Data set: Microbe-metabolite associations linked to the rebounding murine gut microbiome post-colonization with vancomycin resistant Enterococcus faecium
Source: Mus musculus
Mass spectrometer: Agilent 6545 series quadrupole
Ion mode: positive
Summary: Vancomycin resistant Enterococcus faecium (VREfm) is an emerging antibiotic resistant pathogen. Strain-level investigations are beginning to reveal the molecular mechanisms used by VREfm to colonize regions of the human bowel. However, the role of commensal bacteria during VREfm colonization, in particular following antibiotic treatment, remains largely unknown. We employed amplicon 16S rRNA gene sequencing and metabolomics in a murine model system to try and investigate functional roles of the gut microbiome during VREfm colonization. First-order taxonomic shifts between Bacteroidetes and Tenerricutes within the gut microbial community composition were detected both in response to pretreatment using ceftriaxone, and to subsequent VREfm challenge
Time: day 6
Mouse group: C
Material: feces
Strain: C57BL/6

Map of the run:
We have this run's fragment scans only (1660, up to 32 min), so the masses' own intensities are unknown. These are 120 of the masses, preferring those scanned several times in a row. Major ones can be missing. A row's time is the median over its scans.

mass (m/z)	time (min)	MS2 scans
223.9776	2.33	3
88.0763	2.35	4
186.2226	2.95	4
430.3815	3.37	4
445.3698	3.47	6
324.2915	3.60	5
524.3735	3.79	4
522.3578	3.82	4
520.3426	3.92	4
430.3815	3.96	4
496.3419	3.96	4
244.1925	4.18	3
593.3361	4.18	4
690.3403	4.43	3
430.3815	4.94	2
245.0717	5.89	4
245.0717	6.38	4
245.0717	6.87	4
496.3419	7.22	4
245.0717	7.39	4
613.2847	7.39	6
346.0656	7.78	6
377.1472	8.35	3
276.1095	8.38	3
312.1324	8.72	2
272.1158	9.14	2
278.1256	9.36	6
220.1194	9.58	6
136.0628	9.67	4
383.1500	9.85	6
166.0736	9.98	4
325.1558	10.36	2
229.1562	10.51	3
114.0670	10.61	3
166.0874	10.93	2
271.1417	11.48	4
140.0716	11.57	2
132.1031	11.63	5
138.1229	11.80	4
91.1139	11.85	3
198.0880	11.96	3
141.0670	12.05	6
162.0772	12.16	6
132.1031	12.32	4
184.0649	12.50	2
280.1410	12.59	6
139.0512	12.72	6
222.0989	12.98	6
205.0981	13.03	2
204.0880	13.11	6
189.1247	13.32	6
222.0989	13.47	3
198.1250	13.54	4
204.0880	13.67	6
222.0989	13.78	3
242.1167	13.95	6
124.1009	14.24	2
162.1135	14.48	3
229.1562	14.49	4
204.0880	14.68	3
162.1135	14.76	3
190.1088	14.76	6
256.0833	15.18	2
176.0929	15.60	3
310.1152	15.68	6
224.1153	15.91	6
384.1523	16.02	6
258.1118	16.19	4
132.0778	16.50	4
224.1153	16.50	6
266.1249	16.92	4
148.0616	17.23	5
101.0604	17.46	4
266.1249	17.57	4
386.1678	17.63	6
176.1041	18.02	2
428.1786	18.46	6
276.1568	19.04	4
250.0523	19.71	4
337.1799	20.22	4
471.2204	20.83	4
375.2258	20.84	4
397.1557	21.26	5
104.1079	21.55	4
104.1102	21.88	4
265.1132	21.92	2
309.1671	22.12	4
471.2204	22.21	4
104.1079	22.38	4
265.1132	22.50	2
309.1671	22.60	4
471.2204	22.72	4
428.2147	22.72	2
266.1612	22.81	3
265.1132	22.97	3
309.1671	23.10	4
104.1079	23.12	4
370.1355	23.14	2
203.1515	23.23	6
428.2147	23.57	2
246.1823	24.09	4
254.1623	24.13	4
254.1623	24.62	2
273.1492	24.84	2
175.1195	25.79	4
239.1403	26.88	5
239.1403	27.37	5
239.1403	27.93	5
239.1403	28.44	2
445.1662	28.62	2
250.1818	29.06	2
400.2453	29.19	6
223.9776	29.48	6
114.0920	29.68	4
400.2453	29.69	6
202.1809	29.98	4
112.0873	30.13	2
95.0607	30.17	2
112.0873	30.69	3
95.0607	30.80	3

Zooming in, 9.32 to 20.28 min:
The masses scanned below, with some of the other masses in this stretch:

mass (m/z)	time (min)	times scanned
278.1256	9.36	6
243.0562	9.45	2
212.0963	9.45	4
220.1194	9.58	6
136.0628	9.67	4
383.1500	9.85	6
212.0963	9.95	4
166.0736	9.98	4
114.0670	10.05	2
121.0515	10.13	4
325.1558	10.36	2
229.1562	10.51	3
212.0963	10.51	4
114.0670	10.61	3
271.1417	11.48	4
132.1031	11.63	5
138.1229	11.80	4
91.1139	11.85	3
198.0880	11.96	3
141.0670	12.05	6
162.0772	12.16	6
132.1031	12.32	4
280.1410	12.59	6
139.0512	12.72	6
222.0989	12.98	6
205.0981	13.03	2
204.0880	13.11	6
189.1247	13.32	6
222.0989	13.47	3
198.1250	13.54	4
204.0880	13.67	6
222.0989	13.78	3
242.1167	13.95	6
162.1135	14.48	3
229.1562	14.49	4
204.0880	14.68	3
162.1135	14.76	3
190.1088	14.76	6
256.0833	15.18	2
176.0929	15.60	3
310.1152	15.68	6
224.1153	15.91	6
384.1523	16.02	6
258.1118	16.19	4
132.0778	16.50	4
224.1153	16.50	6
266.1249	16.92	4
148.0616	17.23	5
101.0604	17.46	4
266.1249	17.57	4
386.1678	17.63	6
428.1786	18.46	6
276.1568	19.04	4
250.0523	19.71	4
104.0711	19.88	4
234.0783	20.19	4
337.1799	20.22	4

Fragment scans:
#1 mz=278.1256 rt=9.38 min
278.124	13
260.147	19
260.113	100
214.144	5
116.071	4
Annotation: Ranked ion formulas (unconfirmed): C11H20NO7+, score 0.82. The first would be C11H19NO7 as [M+H]+. Under C11H20NO7+: assigned ions: 260.113 C11H18NO6+, 116.071 C5H10NO2+. Precursor loses H2O to 260.113.

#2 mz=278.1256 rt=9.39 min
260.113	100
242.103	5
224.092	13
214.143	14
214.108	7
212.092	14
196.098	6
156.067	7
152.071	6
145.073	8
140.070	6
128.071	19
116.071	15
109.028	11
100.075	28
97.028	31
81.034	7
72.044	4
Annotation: Ranked ion formulas (unconfirmed): C11H20NO7+, score 0.84. The first would be C11H19NO7 as [M+H]+. Under C11H20NO7+: peaks explained: 260.113 C11H18NO6+, 242.103 C11H16NO5+, 224.092 C11H14NO4+, 212.092 C10H14NO4+, 152.071 C8H10NO2+, 140.070 C7H10NO2+, 128.071 C6H10NO2+, 116.071 C5H10NO2+, 109.028 C6H5O2+, 100.075 C5H10NO+, 97.028 C5H5O2+, 81.034 C5H5O+, 72.044 C3H6NO+. Precursor loses H2O to 260.113, 3 H2O to 224.092, C6H10O5 to 116.071.

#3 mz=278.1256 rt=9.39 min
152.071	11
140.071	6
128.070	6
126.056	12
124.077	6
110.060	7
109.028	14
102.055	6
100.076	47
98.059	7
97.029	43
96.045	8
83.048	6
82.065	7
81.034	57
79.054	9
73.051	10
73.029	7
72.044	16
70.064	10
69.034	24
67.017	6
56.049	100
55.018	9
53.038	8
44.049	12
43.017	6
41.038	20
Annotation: Ranked ion formulas (unconfirmed): C11H20NO7+, score 0.40; C12H24NO2S2+, score 0.14. Low-mass fragments fit 140.071 C7H10NO2+, 110.060 C6H8NO+, 102.055 C4H8NO2+, 100.076 C5H10NO+, 97.029 C5H5O2+, 96.045 C5H6NO+, 82.065 C5H8N+, 81.034 C5H5O+, 79.054 C6H7+, 72.044 C3H6NO+, 69.034 C4H5O+, 56.049 C3H6N+, 55.018 C3H3O+, 53.038 C4H5+, 44.049 C2H6N+, 41.038 C3H5+.

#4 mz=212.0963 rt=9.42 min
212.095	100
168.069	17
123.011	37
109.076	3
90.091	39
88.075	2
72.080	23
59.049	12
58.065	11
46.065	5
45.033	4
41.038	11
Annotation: Ion formula C7H18NO4S+; adduct and structure open. (p = 1.00). Likely class: Organic sulfonic acids and derivatives.
Annotated peaks:
  41.038 C3H5+
  45.033 C2H5O+
  46.065 C2H8N+
  58.065 C3H8N+
  59.049 C3H7O+
  72.080 C4H10N+
  88.075 C4H10NO+
  90.091 C4H12NO+
  123.011 C3H7O3S+ (C4H11NO lost)
  168.069 C5H14NO3S+ (C2H4O lost)
  212.095 C7H18NO4S+ (precursor)

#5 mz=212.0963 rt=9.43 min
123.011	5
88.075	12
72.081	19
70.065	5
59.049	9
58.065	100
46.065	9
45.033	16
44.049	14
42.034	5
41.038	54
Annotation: [M]+ of C7H18NO4S, probably C[N+](C)(CCO)CCCS(=O)(=O)[O-]. (p = 0.81).
Chance of each structure for C7H17NO4S [M]+:
  C[N+](C)(CCO)CCCS(=O)(=O)[O-] (81%)
  not listed (19%)
Annotated peaks:
  41.038 C3H5+
  42.034 C2H4N+
  44.049 C2H6N+
  45.033 C2H5O+
  46.065 C2H8N+
  58.065 C3H8N+ dimethyliminium
  59.049 C3H7O+
  70.065 C4H8N+
  72.081 C4H10N+
  88.075 C4H10NO+
  123.011 C3H7O3S+ (C4H11NO lost)

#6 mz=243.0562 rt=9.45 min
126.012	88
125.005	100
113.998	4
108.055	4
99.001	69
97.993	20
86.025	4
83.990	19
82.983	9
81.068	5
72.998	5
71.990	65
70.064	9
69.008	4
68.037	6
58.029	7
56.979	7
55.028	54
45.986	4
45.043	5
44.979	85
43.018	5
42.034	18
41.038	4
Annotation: Tentatively CON=C(C(=O)NCC=O)c1csc(N)n1 (C8H10N4O3S, [M+H]+). (p = 0.67). Likely class: Azoles.
Chance of each structure for C8H10N4O3S [M+H]+:
  CON=C(C(=O)NCC=O)c1csc(N)n1 (67%)
  not listed (33%)
Annotated peaks:
  41.038 C3H5+
  42.034 C2H4N+
  43.018 C2H3O+
  44.979 CHS+
  55.028 C2H3N2+
  56.979 C2HS+
  58.029 C2H4NO+
  69.008 C2HN2O+
  70.064 C4H8N+
  71.990 C2H2NS+
  83.990 C3H2NS+
  97.993 C3H2N2S+•
  99.001 C3H3N2S+
  108.055 C5H6N3+
  125.005 C6H5OS+
  126.012 C4H4N3S+

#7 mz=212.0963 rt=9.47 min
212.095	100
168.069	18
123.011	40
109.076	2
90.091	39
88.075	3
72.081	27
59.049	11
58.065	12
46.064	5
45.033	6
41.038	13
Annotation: Ion formula C7H18NO4S+; adduct and structure open. (p = 1.00). Likely class: Organic sulfonic acids and derivatives.
Annotated peaks:
  41.038 C3H5+
  45.033 C2H5O+
  46.064 C2H8N+
  58.065 C3H8N+
  59.049 C3H7O+
  72.081 C4H10N+
  88.075 C4H10NO+
  90.091 C4H12NO+
  123.011 C3H7O3S+ (C4H11NO lost)
  168.069 C5H14NO3S+ (C2H4O lost)
  212.095 C7H18NO4S+ (precursor)

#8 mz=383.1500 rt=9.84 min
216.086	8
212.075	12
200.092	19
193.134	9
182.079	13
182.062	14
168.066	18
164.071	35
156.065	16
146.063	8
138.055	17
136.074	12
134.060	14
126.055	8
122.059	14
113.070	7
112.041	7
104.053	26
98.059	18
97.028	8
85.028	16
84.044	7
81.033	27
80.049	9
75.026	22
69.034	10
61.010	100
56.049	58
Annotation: C14H27N2O8S+; most likely C14H26N2O8S as [M+H]+. No structure assigned. (p = 0.90). Likely class: Carboxylic acids and derivatives. A better scan would help confirm this.
Chance of each structure for C14H26N2O8S [M+H]+:
  CSCCC(NCC(=O)C(O)C(O)C(O)CO)C(=O)NC(C)C(=O)O (in silico) (8%)
  CSCCC(NC(=O)C(C)NCC(=O)C(O)C(O)C(O)CO)C(=O)O (in silico) (3%)
  not listed (89%)
Annotated peaks:
  56.049 C3H6N+
  61.010 C2H5S+
  69.034 C4H5O+
  75.026 C3H7S+
  80.049 C5H6N+
  81.033 C5H5O+
  84.044 C4H6NO+
  85.028 C4H5O2+
  97.028 C5H5O2+
  104.053 C4H10NS+
  113.070 C5H9N2O+
  122.059 C7H8NO+
  126.055 C6H8NO2+
  134.060 C8H8NO+
  138.055 C7H8NO2+
  146.063 C6H12NOS+
  156.065 C7H10NO3+
  164.071 C9H10NO2+
  168.066 C8H10NO3+
  193.134 C11H17N2O+
  200.092 C9H14NO4+
  216.086 C9H14NO5+

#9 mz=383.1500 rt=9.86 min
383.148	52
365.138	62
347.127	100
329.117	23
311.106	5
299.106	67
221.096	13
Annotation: Ion formula probably C14H27N2O8S+. (p = 0.64).
Chance of each structure for C14H26N2O8S [M+H]+:
  CSCCC(NCC(=O)C(O)C(O)C(O)CO)C(=O)NC(C)C(=O)O (in silico) (11%)
  not listed (89%)
Annotated peaks:
  221.096 C8H17N2O3S+
  299.106 C13H19N2O4S+
  311.106 C14H19N2O4S+
  329.117 C14H21N2O5S+ (3 H2O lost)
  347.127 C14H23N2O6S+ (2 H2O lost)
  365.138 C14H25N2O7S+ (H2O lost)
  383.148 C14H27N2O8S+ (precursor)

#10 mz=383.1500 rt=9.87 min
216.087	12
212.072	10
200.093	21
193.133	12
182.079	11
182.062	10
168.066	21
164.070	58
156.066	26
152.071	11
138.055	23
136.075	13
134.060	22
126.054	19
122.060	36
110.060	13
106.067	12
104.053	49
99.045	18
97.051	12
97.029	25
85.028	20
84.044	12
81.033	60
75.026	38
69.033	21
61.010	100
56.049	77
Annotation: C14H27N2O8S+; most likely C14H26N2O8S as [M+H]+. No structure assigned. (p = 0.90). Likely class: Carboxylic acids and derivatives. A better scan would help confirm this.
Chance of each structure for C14H26N2O8S [M+H]+:
  CSCCC(NCC(=O)C(O)C(O)C(O)CO)C(=O)NC(C)C(=O)O (in silico) (8%)
  CSCCC(NC(=O)C(C)NCC(=O)C(O)C(O)C(O)CO)C(=O)O (in silico) (3%)
  not listed (89%)
Annotated peaks:
  56.049 C3H6N+
  61.010 C2H5S+
  69.033 C4H5O+
  75.026 C3H7S+
  81.033 C5H5O+
  84.044 C4H6NO+
  85.028 C4H5O2+
  97.029 C5H5O2+
  99.045 C5H7O2+
  104.053 C4H10NS+
  110.060 C6H8NO+
  122.060 C7H8NO+
  126.054 C6H8NO2+
  134.060 C8H8NO+
  136.075 C8H10NO+
  138.055 C7H8NO2+
  152.071 C8H10NO2+
  156.066 C7H10NO3+
  164.070 C9H10NO2+
  193.133 C11H17N2O+
  200.093 C12H12N2O+•
  216.087 C9H14NO5+

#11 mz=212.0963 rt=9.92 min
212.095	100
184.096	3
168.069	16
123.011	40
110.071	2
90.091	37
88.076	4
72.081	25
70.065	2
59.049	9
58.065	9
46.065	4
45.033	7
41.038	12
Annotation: Ion formula C7H18NO4S+; adduct and structure open. (p = 1.00). Likely class: Organic sulfonic acids and derivatives.
Annotated peaks:
  41.038 C3H5+
  45.033 C2H5O+
  46.065 C2H8N+
  58.065 C3H8N+
  59.049 C3H7O+
  70.065 C4H8N+
  72.081 C4H10N+
  88.076 C4H10NO+
  90.091 C4H12NO+
  123.011 C3H7O3S+ (C4H11NO lost)
  168.069 C5H14NO3S+ (C2H4O lost)
  212.095 C7H18NO4S+ (precursor)

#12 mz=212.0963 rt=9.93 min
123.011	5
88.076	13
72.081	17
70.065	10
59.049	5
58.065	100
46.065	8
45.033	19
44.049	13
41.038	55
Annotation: [M]+ of C7H18NO4S, probably C[N+](C)(CCO)CCCS(=O)(=O)[O-]. (p = 0.81). Likely class: Organic sulfonic acids and derivatives.
Chance of each structure for C7H17NO4S [M]+:
  C[N+](C)(CCO)CCCS(=O)(=O)[O-] (81%)
  not listed (19%)
Annotated peaks:
  41.038 C3H5+
  44.049 C2H6N+
  45.033 C2H5O+
  46.065 C2H8N+
  58.065 C3H8N+ dimethyliminium
  59.049 C3H7O+
  70.065 C4H8N+
  72.081 C4H10N+
  88.076 C4H10NO+
  123.011 C3H7O3S+ (C4H11NO lost)

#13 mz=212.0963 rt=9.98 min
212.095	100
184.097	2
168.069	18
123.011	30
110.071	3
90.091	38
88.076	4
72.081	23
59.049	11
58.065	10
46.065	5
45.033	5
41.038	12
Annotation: Ion formula C7H18NO4S+; adduct and structure open. (p = 1.00).
Annotated peaks:
  41.038 C3H5+
  45.033 C2H5O+
  46.065 C2H8N+
  58.065 C3H8N+
  59.049 C3H7O+
  72.081 C4H10N+
  88.076 C4H10NO+
  90.091 C4H12NO+
  123.011 C3H7O3S+ (C4H11NO lost)
  168.069 C5H14NO3S+ (C2H4O lost)
  212.095 C7H18NO4S+ (precursor)

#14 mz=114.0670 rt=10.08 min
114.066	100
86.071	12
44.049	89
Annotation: [M+H]+ of C4H7N3O, probably Creatinine, CN1CC(=O)NC1=N. (p = 0.70).
Chance of each structure for C4H7N3O [M+H]+:
  Creatinine, CN1CC(=O)NC1=N (70%)
  not listed (30%)
Annotated peaks:
  44.049 C2H6N+ (C2H2N2O lost)
  86.071 C3H8N3+ (CO lost)
  114.066 C4H8N3O+ (precursor)

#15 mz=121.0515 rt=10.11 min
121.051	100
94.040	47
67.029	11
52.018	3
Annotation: [M+H]+ of C5H4N4, probably Purine, c1ncc2nc[nH]c2n1. (p = 0.86).
Chance of each structure for C5H4N4 [M+H]+:
  Purine, c1ncc2nc[nH]c2n1 (86%)
  not listed (14%)
Annotated peaks:
  52.018 C3H2N+ (C2H3N3 lost)
  67.029 C3H3N2+ (C2H2N2 lost)
  94.040 C4H4N3+ (HCN lost)
  121.051 C5H5N4+ (precursor)

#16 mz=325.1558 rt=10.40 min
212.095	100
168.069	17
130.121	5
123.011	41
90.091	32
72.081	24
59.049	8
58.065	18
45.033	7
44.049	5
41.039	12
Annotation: Ranked ion formulas (unconfirmed): C11H25N4O5S+, score 0.17. Low-mass fragments fit 90.091 C4H12NO+, 72.081 C4H10N+, 59.049 C3H7O+, 58.065 C3H8N+, 45.033 C2H5O+, 44.049 C2H6N+, 41.039 C3H5+.

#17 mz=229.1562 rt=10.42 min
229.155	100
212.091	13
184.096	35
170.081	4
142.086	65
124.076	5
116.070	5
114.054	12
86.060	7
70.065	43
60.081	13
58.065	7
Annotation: [M]+ of C11H21N2O3, probably Tmap, CC(C(=O)N1CCCC1C(=O)[O-])[N+](C)(C)C. (p = 0.77). Likely class: Carboxylic acids and derivatives.
Chance of each structure for C11H20N2O3 [M]+:
  Tmap, CC(C(=O)N1CCCC1C(=O)[O-])[N+](C)(C)C (77%)
  not listed (23%)
Annotated peaks:
  58.065 C3H8N+
  60.081 C3H10N+ protonated trimethylamine
  70.065 C4H8N+ pyrrolinium (proline/pyrrolidine immonium)
  86.060 C4H8NO+
  114.054 C5H8NO2+
  116.070 C5H10NO2+
  124.076 C7H10NO+
  142.086 C7H12NO2+ (C4H9NO lost)
  170.081 C8H12NO3+ (C3H9N lost)
  184.096 C9H14NO3+ (C2H7N lost)
  229.155 C11H21N2O3+ (precursor)

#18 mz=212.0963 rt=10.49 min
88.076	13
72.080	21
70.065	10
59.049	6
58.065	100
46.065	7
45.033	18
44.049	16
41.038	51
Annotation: [M]+ of C7H18NO4S, probably C[N+](C)(CCO)CCCS(=O)(=O)[O-]. (p = 0.81). Likely class: Organic sulfonic acids and derivatives.
Chance of each structure for C7H17NO4S [M]+:
  C[N+](C)(CCO)CCCS(=O)(=O)[O-] (81%)
  not listed (19%)
Annotated peaks:
  41.038 C3H5+
  44.049 C2H6N+
  45.033 C2H5O+
  46.065 C2H8N+
  58.065 C3H8N+ dimethyliminium
  59.049 C3H7O+
  70.065 C4H8N+
  72.080 C4H10N+
  88.076 C4H10NO+

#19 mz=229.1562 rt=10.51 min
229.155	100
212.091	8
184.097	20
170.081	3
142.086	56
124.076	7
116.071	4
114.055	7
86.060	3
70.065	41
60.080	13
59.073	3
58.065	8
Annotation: [M]+ of C11H21N2O3, probably Tmap, CC(C(=O)N1CCCC1C(=O)[O-])[N+](C)(C)C. (p = 0.77). Likely class: Carboxylic acids and derivatives.
Chance of each structure for C11H20N2O3 [M]+:
  Tmap, CC(C(=O)N1CCCC1C(=O)[O-])[N+](C)(C)C (77%)
  not listed (23%)
Annotated peaks:
  58.065 C3H8N+
  60.080 C3H10N+ protonated trimethylamine
  70.065 C4H8N+ pyrrolinium (proline/pyrrolidine immonium)
  86.060 C4H8NO+
  114.055 C5H8NO2+
  116.071 C5H10NO2+
  124.076 C7H10NO+
  142.086 C7H12NO2+ (C4H9NO lost)
  170.081 C8H12NO3+ (C3H9N lost)
  184.097 C9H14NO3+ (C2H7N lost)
  229.155 C11H21N2O3+ (precursor)

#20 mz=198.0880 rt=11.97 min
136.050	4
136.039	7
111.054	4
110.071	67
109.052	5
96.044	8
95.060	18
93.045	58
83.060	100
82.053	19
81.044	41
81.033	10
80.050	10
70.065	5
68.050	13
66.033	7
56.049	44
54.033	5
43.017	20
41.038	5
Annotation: Formula C8H11N3O3, ion [M+H]+. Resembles N-Acetylhistidine (CC(=O)NC(Cc1c[nH]cn1)C(=O)O) but not peak for peak; possibly an isomer. Belongs to Organic acids and derivatives / Carboxylic acids and derivatives.
Annotated peaks:
  43.017 C2H3O+
  56.049 C3H6N+
  68.050 C4H6N+
  81.044 C4H5N2+
  83.060 C4H7N2+
  93.045 C5H5N2+
  95.060 C5H7N2+
  110.071 C5H8N3+ (C3H4O3 lost)
  111.054 C5H7N2O+ (C3H5NO2 lost)

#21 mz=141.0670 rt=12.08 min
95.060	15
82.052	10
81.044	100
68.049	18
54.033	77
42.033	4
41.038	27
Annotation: C6H9N2O2+; most likely C6H8N2O2 as [M+H]+. No structure assigned. (p = 1.00).
Chance of each structure for C6H8N2O2 [M+H]+:
  imidazole propionate, O=C(O)CCc1c[nH]cn1 (39%)
  O=C(O)CC1C=CNC=N1 (in silico) (5%)
  2-(1,2-dihydropyrazin-2-yl)acetic acid, O=C(O)CC1C=NC=CN1 (4%)
  not listed (52%)
Annotated peaks:
  41.038 C3H5+
  42.033 C2H4N+ (C4H5NO2 lost)
  54.033 C3H4N+ (C3H5NO2 lost)
  68.049 C4H6N+ (C2H3NO2 lost)
  81.044 C4H5N2+ (C2H4O2 lost)
  95.060 C5H7N2+ (CH2O2 lost)

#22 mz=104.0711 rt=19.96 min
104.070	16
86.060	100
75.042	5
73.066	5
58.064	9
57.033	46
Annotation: Tentatively 3-aminoisobutanoic acid, CC(CN)C(=O)O or a related isomer (C4H9NO2, [M+H]+). (p = 0.69).
Chance of each structure for C4H9NO2 [M+H]+:
  3-aminoisobutanoic acid, CC(CN)C(=O)O (39%)
  not listed (61%)
Annotated peaks:
  57.033 C3H5O+ (CH5NO lost)
  86.060 C4H8NO+ (H2O lost)
  104.070 C4H10NO2+ (precursor)

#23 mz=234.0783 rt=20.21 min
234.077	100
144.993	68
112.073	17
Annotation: Ion formula probably C7H17NNaO4S+. (p = 0.56). Likely class: Organic sulfonic acids and derivatives.
Chance of each structure for C7H17NO4S [M+Na]+:
  C[N+](C)(CCO)CCCS(=O)(=O)[O-] (30%)
  not listed (70%)
Annotated peaks:
  112.073 C4H11NNaO+
  144.993 C3H6NaO3S+ (C4H11NO lost)
  234.077 C7H17NNaO4S+ (precursor)

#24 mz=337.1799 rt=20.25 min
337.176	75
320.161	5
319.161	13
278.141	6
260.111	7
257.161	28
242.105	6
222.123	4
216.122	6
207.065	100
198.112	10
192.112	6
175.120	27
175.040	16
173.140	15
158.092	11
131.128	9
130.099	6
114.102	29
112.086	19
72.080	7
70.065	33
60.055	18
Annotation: Low-mass fragments fit 173.140 C7H17N4O+, 131.128 C5H15N4+, 114.102 C5H12N3+, 112.086 C5H10N3+, 72.080 C4H10N+, 70.065 C4H8N+.

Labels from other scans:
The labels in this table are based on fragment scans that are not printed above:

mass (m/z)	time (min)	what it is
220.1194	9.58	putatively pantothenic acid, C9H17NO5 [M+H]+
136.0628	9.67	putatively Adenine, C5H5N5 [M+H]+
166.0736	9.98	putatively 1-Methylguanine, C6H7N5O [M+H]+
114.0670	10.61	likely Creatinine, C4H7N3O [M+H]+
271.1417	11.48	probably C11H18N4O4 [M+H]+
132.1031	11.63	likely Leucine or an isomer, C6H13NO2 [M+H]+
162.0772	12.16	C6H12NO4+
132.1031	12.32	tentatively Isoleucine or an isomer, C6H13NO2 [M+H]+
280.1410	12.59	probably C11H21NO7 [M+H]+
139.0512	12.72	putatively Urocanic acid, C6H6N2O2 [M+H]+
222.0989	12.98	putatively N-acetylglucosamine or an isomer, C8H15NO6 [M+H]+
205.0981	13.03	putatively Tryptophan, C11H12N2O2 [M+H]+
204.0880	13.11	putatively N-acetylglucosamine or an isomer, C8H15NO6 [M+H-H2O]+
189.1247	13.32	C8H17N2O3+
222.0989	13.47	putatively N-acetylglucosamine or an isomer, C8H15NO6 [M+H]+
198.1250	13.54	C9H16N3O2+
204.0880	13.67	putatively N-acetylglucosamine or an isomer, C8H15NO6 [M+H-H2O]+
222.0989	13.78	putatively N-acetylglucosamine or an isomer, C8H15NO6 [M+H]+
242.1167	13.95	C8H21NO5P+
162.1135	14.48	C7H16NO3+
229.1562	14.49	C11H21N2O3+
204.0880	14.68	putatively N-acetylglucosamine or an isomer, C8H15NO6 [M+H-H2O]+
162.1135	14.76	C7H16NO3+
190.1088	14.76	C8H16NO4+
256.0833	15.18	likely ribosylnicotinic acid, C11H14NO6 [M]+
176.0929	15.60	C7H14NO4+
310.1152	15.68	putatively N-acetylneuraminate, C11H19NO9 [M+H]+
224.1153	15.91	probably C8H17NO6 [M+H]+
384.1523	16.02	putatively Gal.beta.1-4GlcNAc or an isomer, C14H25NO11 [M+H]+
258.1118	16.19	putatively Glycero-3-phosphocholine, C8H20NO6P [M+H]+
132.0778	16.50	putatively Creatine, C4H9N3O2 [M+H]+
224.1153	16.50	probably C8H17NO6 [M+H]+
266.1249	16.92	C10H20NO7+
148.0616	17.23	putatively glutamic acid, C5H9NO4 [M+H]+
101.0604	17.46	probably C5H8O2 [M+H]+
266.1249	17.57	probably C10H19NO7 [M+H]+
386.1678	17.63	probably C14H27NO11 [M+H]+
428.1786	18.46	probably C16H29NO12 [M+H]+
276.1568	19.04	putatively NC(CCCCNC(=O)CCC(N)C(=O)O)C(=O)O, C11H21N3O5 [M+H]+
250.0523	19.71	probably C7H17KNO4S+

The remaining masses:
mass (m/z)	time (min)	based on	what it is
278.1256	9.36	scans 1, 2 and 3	unassigned
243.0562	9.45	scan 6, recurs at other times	tentatively CON=C(C(=O)NCC=O)c1csc(N)n1, C8H10N4O3S [M+H]+ (perhaps background, or a peak's tail)
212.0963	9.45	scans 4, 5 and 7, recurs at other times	likely C[N+](C)(CCO)CCCS(=O)(=O)[O-], C7H18NO4S [M]+, usually a lab contaminant (perhaps background, or a peak's tail)
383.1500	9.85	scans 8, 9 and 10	probably C14H26N2O8S [M+H]+
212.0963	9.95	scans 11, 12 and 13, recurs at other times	likely C[N+](C)(CCO)CCCS(=O)(=O)[O-], C7H18NO4S [M]+, usually a lab contaminant (perhaps background, or a peak's tail)
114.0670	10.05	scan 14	likely Creatinine, C4H7N3O [M+H]+
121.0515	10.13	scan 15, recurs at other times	likely Purine, C5H4N4 [M+H]+ (perhaps background, or a peak's tail)
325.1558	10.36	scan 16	unassigned
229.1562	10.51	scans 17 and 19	likely Tmap, C11H21N2O3 [M]+
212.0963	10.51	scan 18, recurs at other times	likely C[N+](C)(CCO)CCCS(=O)(=O)[O-], C7H18NO4S [M]+, usually a lab contaminant (perhaps background, or a peak's tail)
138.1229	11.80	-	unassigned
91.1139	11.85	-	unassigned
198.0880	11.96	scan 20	tentatively N-Acetylhistidine or an isomer, C8H11N3O3 [M+H]+
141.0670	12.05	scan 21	probably C6H8N2O2 [M+H]+
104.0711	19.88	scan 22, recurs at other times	tentatively 3-aminoisobutanoic acid or an isomer, C4H9NO2 [M+H]+ (perhaps background, or a peak's tail)
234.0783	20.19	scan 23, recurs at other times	tentatively C7H17NNaO4S+ (perhaps background, or a peak's tail)
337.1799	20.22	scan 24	unassigned